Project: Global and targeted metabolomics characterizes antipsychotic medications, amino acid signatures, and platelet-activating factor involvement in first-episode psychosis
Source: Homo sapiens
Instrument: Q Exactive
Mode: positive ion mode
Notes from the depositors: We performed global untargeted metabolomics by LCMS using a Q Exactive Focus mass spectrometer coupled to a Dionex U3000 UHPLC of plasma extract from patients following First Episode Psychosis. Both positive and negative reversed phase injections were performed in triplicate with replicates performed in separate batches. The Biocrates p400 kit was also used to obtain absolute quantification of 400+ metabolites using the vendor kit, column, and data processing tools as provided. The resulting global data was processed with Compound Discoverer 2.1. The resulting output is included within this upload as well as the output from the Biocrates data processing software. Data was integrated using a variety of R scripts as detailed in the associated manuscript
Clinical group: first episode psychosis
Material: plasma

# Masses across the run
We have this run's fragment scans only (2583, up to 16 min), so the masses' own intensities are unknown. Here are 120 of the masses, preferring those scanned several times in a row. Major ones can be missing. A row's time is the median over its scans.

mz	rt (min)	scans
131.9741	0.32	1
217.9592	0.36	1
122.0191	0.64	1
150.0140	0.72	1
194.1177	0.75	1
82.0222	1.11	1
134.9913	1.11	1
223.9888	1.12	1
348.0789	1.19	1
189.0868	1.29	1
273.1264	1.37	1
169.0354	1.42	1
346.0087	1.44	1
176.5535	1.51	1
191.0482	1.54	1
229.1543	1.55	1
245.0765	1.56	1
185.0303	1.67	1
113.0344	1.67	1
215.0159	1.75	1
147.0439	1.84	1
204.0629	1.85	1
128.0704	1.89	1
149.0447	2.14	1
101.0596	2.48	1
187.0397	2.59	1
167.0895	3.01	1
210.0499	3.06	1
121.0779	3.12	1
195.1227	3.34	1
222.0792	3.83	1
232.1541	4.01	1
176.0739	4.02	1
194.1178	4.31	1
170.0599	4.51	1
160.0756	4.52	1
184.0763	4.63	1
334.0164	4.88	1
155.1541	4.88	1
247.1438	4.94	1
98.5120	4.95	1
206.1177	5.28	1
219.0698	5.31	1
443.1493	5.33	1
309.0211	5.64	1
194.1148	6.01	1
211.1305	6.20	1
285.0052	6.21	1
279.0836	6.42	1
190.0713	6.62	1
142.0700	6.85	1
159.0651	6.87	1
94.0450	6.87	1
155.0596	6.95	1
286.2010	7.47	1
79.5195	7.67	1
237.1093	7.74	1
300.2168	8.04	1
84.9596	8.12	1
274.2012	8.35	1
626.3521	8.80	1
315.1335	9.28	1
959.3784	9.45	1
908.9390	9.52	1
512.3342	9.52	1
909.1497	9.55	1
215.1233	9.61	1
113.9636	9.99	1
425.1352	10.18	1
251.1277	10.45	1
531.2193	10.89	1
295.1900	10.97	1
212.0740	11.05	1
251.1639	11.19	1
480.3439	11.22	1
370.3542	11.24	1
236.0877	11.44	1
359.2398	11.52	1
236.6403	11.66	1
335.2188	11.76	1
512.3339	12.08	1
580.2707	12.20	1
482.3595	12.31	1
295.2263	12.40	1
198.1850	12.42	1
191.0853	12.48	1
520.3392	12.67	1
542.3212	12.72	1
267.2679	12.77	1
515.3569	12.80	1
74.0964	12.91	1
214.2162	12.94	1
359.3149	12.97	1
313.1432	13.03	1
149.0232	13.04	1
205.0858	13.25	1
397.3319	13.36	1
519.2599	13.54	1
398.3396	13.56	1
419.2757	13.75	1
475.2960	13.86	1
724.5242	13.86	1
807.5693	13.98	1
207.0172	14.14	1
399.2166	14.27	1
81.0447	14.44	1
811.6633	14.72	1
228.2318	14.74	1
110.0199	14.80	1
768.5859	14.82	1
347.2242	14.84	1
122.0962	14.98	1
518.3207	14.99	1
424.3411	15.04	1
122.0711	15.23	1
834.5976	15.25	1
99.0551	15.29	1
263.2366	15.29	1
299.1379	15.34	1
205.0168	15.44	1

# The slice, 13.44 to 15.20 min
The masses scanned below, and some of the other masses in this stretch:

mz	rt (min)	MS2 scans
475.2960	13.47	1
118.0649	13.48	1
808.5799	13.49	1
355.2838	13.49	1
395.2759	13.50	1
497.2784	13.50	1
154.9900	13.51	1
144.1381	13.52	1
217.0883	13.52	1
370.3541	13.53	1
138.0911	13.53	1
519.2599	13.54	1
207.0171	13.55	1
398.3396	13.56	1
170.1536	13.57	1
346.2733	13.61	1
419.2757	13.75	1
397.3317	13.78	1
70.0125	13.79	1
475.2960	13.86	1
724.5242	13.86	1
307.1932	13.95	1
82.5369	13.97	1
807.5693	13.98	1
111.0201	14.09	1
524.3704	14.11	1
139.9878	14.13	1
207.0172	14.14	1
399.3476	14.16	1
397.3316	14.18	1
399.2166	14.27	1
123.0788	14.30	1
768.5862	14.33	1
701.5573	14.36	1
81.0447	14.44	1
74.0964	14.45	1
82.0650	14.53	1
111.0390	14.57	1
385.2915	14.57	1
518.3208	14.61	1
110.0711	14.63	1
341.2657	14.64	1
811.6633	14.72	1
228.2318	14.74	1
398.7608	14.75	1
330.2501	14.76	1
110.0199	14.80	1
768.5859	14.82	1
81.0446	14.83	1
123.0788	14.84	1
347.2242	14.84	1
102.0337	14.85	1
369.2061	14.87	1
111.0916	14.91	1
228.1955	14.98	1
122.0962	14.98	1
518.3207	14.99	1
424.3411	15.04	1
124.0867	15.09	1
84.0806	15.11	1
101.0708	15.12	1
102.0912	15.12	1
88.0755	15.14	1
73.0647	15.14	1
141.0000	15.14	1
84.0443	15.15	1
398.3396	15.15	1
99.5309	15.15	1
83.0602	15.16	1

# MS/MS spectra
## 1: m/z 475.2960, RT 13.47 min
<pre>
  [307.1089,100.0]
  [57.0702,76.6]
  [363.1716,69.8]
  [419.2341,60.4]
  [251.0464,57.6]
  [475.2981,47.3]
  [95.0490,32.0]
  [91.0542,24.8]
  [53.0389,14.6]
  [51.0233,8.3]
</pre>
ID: [M+H]+ of C28H43O4P; best candidate, uncertain: bis(2,4-ditert-butylphenyl) hydrogen phosphate, CC(C)(C)c1ccc(OP(=O)(O)Oc2ccc(C(C)(C)C)cc2C(C)(C)C)c(C(C)(C)C)c1.
Peak assignments: m/z 475.2981 C28H44O4P+ (precursor); m/z 419.2341 C24H36O4P+; m/z 363.1716 C20H28O4P+; m/z 307.1089 C16H20O4P+; m/z 251.0464 C12H12O4P+; m/z 95.0490 C6H7O+; m/z 91.0542 C7H7+; m/z 57.0702 C4H9+; m/z 53.0389 C4H5+; m/z 51.0233 C4H3+
Candidates for C28H43O4P [M+H]+, with the chance of each: 0.61 bis(2,4-ditert-butylphenyl) hydrogen phosphate, CC(C)(C)c1ccc(OP(=O)(O)Oc2ccc(C(C)(C)C)cc2C(C)(C)C)c(C(C)(C)C)c1; 0.05 CC(C)(C)CC(C)(C)c1ccc(OP(=O)(O)Oc2ccc(C(C)(C)CC(C)(C)C)cc2)cc1; 0.34 none of these

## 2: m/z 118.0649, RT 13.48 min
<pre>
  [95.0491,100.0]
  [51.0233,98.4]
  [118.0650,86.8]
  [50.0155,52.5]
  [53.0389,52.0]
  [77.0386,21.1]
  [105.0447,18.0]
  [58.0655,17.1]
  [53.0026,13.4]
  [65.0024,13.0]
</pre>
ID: Composition C8H8N+; not identified further.
Peak assignments: m/z 118.0650 C8H8N+ (precursor); m/z 77.0386 C6H5+; m/z 53.0389 C4H5+; m/z 51.0233 C4H3+; m/z 50.0155 C4H2+•

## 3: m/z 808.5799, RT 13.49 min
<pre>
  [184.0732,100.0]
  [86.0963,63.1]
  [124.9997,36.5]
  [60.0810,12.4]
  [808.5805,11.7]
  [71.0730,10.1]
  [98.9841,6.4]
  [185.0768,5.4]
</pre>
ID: Ion formula probably C44H84NNaO8P+.
Peak assignments: m/z 808.5805 C44H84NNaO8P+ (precursor); m/z 86.0963 C5H12N+; m/z 60.0810 C3H10N+

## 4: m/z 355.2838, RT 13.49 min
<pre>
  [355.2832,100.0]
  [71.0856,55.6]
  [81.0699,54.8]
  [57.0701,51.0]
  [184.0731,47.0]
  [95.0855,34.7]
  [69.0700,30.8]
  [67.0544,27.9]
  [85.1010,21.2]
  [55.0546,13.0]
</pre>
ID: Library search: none. Formula: undetermined. Small ions: 95.0855 C7H11+, 85.1010 C6H13+, 81.0699 C6H9+, 71.0856 C5H11+, 69.0700 C5H9+, 67.0544 C5H7+, 57.0701 C4H9+, 55.0546 C4H7+.

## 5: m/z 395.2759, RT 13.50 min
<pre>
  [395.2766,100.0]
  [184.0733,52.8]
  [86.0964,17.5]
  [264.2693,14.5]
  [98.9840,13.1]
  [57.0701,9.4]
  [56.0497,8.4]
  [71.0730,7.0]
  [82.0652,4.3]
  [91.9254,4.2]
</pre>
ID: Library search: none. Formula: undetermined. Small ions: 86.0964 C5H12N+, 82.0652 C5H8N+, 57.0701 C4H9+, 56.0497 C3H6N+.

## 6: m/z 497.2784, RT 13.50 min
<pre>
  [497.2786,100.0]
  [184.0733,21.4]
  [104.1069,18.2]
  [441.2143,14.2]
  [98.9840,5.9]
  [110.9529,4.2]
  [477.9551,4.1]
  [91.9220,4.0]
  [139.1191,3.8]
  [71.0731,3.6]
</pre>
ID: Appears at about the same time as scan 1, and together they fit one molecule, C28H43O4P, as [M+H]+ there and [M+Na]+ here. From this scan alone: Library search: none. Formula: undetermined. Small ions: 104.1069 C5H14NO+.

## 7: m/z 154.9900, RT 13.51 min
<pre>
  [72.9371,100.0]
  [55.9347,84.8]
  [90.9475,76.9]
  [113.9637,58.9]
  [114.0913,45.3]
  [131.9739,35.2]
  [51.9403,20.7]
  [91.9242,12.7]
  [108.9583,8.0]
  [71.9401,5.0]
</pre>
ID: Likely inorganic or metal-containing ion.

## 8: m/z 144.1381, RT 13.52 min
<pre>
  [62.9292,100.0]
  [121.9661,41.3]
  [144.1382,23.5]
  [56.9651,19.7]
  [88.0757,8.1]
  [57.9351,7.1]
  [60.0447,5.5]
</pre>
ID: Composition C8H18NO+; not identified further. A better scan would help confirm this. Some main peaks are unassigned, so the spectrum may be mixed.

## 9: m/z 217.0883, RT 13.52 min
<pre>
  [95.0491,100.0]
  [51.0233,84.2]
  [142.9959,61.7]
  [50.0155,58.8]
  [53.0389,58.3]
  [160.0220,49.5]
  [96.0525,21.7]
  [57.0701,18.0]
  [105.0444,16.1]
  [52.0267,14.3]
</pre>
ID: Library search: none. Formula: undetermined. Small ions: 95.0491 C6H7O+, 57.0701 C4H9+, 53.0389 C4H5+, 51.0233 C4H3+.

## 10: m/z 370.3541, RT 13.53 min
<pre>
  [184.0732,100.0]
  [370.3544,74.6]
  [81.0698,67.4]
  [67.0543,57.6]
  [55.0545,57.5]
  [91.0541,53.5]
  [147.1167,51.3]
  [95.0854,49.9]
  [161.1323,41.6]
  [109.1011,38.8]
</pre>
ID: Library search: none. Formula: undetermined. Small ions: 161.1323 C12H17+, 147.1167 C11H15+, 109.1011 C8H13+, 95.0854 C7H11+, 91.0541 C7H7+, 81.0698 C6H9+, 67.0543 C5H7+, 55.0545 C4H7+.

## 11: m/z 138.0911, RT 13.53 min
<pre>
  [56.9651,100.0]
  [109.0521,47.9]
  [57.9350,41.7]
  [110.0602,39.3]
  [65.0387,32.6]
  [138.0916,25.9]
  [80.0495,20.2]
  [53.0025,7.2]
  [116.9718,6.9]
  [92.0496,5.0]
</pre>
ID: Composition C8H12NO+; not identified further.

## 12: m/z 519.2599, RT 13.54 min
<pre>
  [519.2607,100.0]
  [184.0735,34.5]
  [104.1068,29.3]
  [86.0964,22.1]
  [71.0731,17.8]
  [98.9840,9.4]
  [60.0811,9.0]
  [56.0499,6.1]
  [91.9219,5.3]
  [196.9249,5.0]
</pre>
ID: Appears at about the same time as scan 1, and the two masses fit one molecule, C28H43O4P, as [M+H]+ there and [M+2Na-H]+ here. Going by this scan only: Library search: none. Formula: undetermined. Small ions: 104.1068 C5H14NO+, 86.0964 C5H12N+, 60.0811 C3H10N+, 56.0499 C3H6N+.

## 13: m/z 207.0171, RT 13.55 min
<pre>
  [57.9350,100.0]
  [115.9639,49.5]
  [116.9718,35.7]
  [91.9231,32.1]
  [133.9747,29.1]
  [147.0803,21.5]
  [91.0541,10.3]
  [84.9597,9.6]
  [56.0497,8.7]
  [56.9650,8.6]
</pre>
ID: Likely inorganic or metal-containing ion.

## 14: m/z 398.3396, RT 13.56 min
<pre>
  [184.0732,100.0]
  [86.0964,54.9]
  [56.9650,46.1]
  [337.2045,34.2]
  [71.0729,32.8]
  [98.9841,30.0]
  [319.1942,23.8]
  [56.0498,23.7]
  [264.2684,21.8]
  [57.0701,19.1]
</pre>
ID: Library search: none. Formula: undetermined. Small ions: 86.0964 C5H12N+, 57.0701 C4H9+, 56.0498 C3H6N+.

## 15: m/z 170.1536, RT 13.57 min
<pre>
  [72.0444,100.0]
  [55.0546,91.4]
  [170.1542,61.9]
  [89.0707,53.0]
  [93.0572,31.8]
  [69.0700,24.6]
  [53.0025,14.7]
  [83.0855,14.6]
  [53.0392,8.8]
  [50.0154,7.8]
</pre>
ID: Likely formula C10H19NO ([M+H]+, ion C10H20NO+).
Peak assignments: m/z 170.1542 C10H20NO+ (precursor); m/z 83.0855 C6H11+; m/z 72.0444 C3H6NO+; m/z 69.0700 C5H9+; m/z 55.0546 C4H7+; m/z 53.0392 C4H5+; m/z 53.0025 C3HO+

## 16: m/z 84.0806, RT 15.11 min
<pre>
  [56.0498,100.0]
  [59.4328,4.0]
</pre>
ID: Likely formula C5H9N ([M+H]+, ion C5H10N+). A better scan would help confirm this.
Peak assignments: m/z 56.0498 C3H6N+
Candidates for C5H9N [M+H]+, with the chance of each: 0.10 2-Methylbutyronitrile, CCC(C)C#N; 0.90 none of these

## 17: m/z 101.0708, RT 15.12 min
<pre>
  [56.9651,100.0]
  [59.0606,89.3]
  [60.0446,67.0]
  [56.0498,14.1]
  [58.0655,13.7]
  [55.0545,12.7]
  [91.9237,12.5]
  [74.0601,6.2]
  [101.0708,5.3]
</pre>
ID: Composition C4H9N2O+; not identified further.
Peak assignments: m/z 101.0708 C4H9N2O+ (precursor); m/z 74.0601 C3H8NO+; m/z 60.0446 C2H6NO+; m/z 59.0606 C2H7N2+; m/z 58.0655 C3H8N+; m/z 56.0498 C3H6N+

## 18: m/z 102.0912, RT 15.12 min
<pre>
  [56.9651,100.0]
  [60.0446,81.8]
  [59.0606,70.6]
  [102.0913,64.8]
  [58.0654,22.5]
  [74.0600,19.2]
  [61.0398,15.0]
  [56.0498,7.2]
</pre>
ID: Composition C5H12NO+; not identified further.

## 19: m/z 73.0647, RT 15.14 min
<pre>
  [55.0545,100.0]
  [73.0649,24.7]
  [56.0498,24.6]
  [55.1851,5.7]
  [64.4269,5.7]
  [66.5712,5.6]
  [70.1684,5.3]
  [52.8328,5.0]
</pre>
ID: Likely formula C4H8O ([M+H]+, ion C4H9O+).
Peak assignments: m/z 73.0649 C4H9O+ (precursor); m/z 55.0545 C4H7+
Candidates for C4H8O [M+H]+, with the chance of each: 0.23 2-methylpropanal, CC(C)C=O; 0.16 Butanone, CCC(C)=O; 0.14 Butanal, CCCC=O; 0.47 none of these

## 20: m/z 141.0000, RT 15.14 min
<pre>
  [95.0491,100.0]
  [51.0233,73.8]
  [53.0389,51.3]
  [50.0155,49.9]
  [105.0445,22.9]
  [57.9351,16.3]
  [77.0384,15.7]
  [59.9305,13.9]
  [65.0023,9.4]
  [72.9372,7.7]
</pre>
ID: Composition C6H5O2S+; not identified further.
Peak assignments: m/z 77.0384 C6H5+; m/z 65.0023 C4HO+; m/z 53.0389 C4H5+; m/z 51.0233 C4H3+; m/z 50.0155 C4H2+•

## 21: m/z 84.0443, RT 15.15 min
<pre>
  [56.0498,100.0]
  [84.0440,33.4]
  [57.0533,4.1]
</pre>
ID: Likely formula C4H5NO ([M+H]+, ion C4H6NO+).
Peak assignments: m/z 84.0440 C4H6NO+ (precursor); m/z 56.0498 C3H6N+

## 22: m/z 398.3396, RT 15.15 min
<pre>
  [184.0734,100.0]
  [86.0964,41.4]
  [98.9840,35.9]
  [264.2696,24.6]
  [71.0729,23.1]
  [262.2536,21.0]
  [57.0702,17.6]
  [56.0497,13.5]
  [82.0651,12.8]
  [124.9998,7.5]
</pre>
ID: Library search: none. Formula: undetermined. Small ions: 86.0964 C5H12N+, 82.0651 C5H8N+, 57.0702 C4H9+, 56.0497 C3H6N+.

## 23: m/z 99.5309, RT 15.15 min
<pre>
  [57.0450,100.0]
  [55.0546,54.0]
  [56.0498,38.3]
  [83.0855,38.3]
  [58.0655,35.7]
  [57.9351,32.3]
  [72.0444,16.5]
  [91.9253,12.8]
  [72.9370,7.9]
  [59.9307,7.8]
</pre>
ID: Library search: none. Formula: undetermined.

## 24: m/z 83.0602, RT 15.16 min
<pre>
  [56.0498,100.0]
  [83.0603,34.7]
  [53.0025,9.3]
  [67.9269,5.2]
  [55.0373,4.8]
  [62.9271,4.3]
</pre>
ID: Likely formula C4H6N2 ([M+H]+, ion C4H7N2+). A better scan would help confirm this.
Peak assignments: m/z 83.0603 C4H7N2+ (precursor); m/z 56.0498 C3H6N+
Candidates for C4H6N2 [M+H]+, with the chance of each: 0.37 Fomepizole, Cc1cn[nH]c1; 0.07 1-Methylimidazole, Cn1ccnc1; 0.05 4-methylimidazole, Cc1cnc[nH]1; 0.51 none of these

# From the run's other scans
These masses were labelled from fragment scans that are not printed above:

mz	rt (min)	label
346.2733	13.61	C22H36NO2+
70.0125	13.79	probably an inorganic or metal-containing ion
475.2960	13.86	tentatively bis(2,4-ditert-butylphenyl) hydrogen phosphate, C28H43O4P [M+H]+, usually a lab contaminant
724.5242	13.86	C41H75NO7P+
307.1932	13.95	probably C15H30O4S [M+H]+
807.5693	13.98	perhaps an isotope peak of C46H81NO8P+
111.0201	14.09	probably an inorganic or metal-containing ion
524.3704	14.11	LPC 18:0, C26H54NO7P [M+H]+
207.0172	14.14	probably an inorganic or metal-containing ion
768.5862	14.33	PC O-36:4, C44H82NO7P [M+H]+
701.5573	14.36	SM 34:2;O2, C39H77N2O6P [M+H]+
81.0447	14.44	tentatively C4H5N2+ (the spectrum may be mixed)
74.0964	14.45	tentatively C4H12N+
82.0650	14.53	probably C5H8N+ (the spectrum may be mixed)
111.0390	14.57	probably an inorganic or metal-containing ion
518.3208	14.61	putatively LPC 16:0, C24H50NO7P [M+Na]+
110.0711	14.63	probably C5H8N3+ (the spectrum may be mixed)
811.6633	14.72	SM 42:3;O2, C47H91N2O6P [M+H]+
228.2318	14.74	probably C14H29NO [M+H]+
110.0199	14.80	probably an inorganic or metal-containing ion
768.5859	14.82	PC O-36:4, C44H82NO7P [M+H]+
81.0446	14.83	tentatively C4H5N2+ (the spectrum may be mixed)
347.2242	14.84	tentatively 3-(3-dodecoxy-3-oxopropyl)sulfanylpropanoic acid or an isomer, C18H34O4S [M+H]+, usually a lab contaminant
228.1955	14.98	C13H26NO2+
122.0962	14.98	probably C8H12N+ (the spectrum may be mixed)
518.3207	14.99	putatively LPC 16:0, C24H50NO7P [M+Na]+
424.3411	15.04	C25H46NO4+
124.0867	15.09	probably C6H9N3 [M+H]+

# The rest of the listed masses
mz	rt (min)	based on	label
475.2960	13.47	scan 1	tentatively bis(2,4-ditert-butylphenyl) hydrogen phosphate, C28H43O4P [M+H]+, usually a lab contaminant
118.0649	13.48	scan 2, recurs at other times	C8H8N+ (perhaps background, or a peak's tail)
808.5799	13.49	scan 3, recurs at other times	tentatively C44H84NNaO8P+ (perhaps background, or a peak's tail)
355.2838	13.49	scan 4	not assigned
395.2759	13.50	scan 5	not assigned
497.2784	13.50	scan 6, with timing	probably [M+Na]+ of the molecule that gives 475.2960 (C28H43O4P), usually a lab contaminant
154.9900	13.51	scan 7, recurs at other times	probably an inorganic or metal-containing ion (perhaps background, or a peak's tail)
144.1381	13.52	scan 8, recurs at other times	probably C8H18NO+ (the spectrum may be mixed) (perhaps background, or a peak's tail)
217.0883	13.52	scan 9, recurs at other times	not assigned (perhaps background, or a peak's tail)
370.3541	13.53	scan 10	not assigned
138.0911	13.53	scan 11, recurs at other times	probably C8H12NO+ (perhaps background, or a peak's tail)
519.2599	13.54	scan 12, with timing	probably [M+2Na-H]+ of the molecule that gives 475.2960 (C28H43O4P), usually a lab contaminant
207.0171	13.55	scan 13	probably an inorganic or metal-containing ion
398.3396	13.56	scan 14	not assigned
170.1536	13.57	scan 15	probably C10H19NO [M+H]+
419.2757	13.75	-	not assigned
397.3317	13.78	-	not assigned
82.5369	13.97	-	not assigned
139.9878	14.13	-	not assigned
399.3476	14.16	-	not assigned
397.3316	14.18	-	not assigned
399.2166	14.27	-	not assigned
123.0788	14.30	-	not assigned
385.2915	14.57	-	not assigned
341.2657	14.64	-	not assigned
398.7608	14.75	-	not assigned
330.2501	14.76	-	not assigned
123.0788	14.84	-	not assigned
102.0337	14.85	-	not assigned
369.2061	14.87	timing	probably [M+Na]+ of the molecule that gives 347.2242 (C18H34O4S), usually a lab contaminant
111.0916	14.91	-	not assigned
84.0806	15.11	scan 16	probably C5H9N [M+H]+
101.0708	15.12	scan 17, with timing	probably [M+NH4]+ of the molecule that gives 84.0443 (C4H5NO)
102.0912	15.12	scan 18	probably C5H12NO+
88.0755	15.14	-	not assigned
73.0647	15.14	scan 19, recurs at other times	probably C4H8O [M+H]+ (perhaps background, or a peak's tail)
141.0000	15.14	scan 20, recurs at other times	C6H5O2S+ (perhaps background, or a peak's tail)
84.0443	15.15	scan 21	probably C4H5NO [M+H]+
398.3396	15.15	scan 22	not assigned
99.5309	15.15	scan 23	not assigned
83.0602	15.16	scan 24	probably C4H6N2 [M+H]+

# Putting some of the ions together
- At 13.47 min, 3 masses probably come from one molecule, tentatively bis(2,4-ditert-butylphenyl) hydrogen phosphate (C28H43O4P), usually a lab contaminant: 475.2960 [M+H]+, 497.2784 [M+Na]+ and 519.2599 [M+2Na-H]+.
- At 14.84 min, 2 masses probably come from one molecule, tentatively 3-(3-dodecoxy-3-oxopropyl)sulfanylpropanoic acid or an isomer (C18H34O4S), usually a lab contaminant: 347.2242 [M+H]+ and 369.2061 [M+Na]+.
- At 15.15 min, 2 masses probably come from one molecule, C4H5NO: 84.0443 [M+H]+ and 101.0708 [M+NH4]+.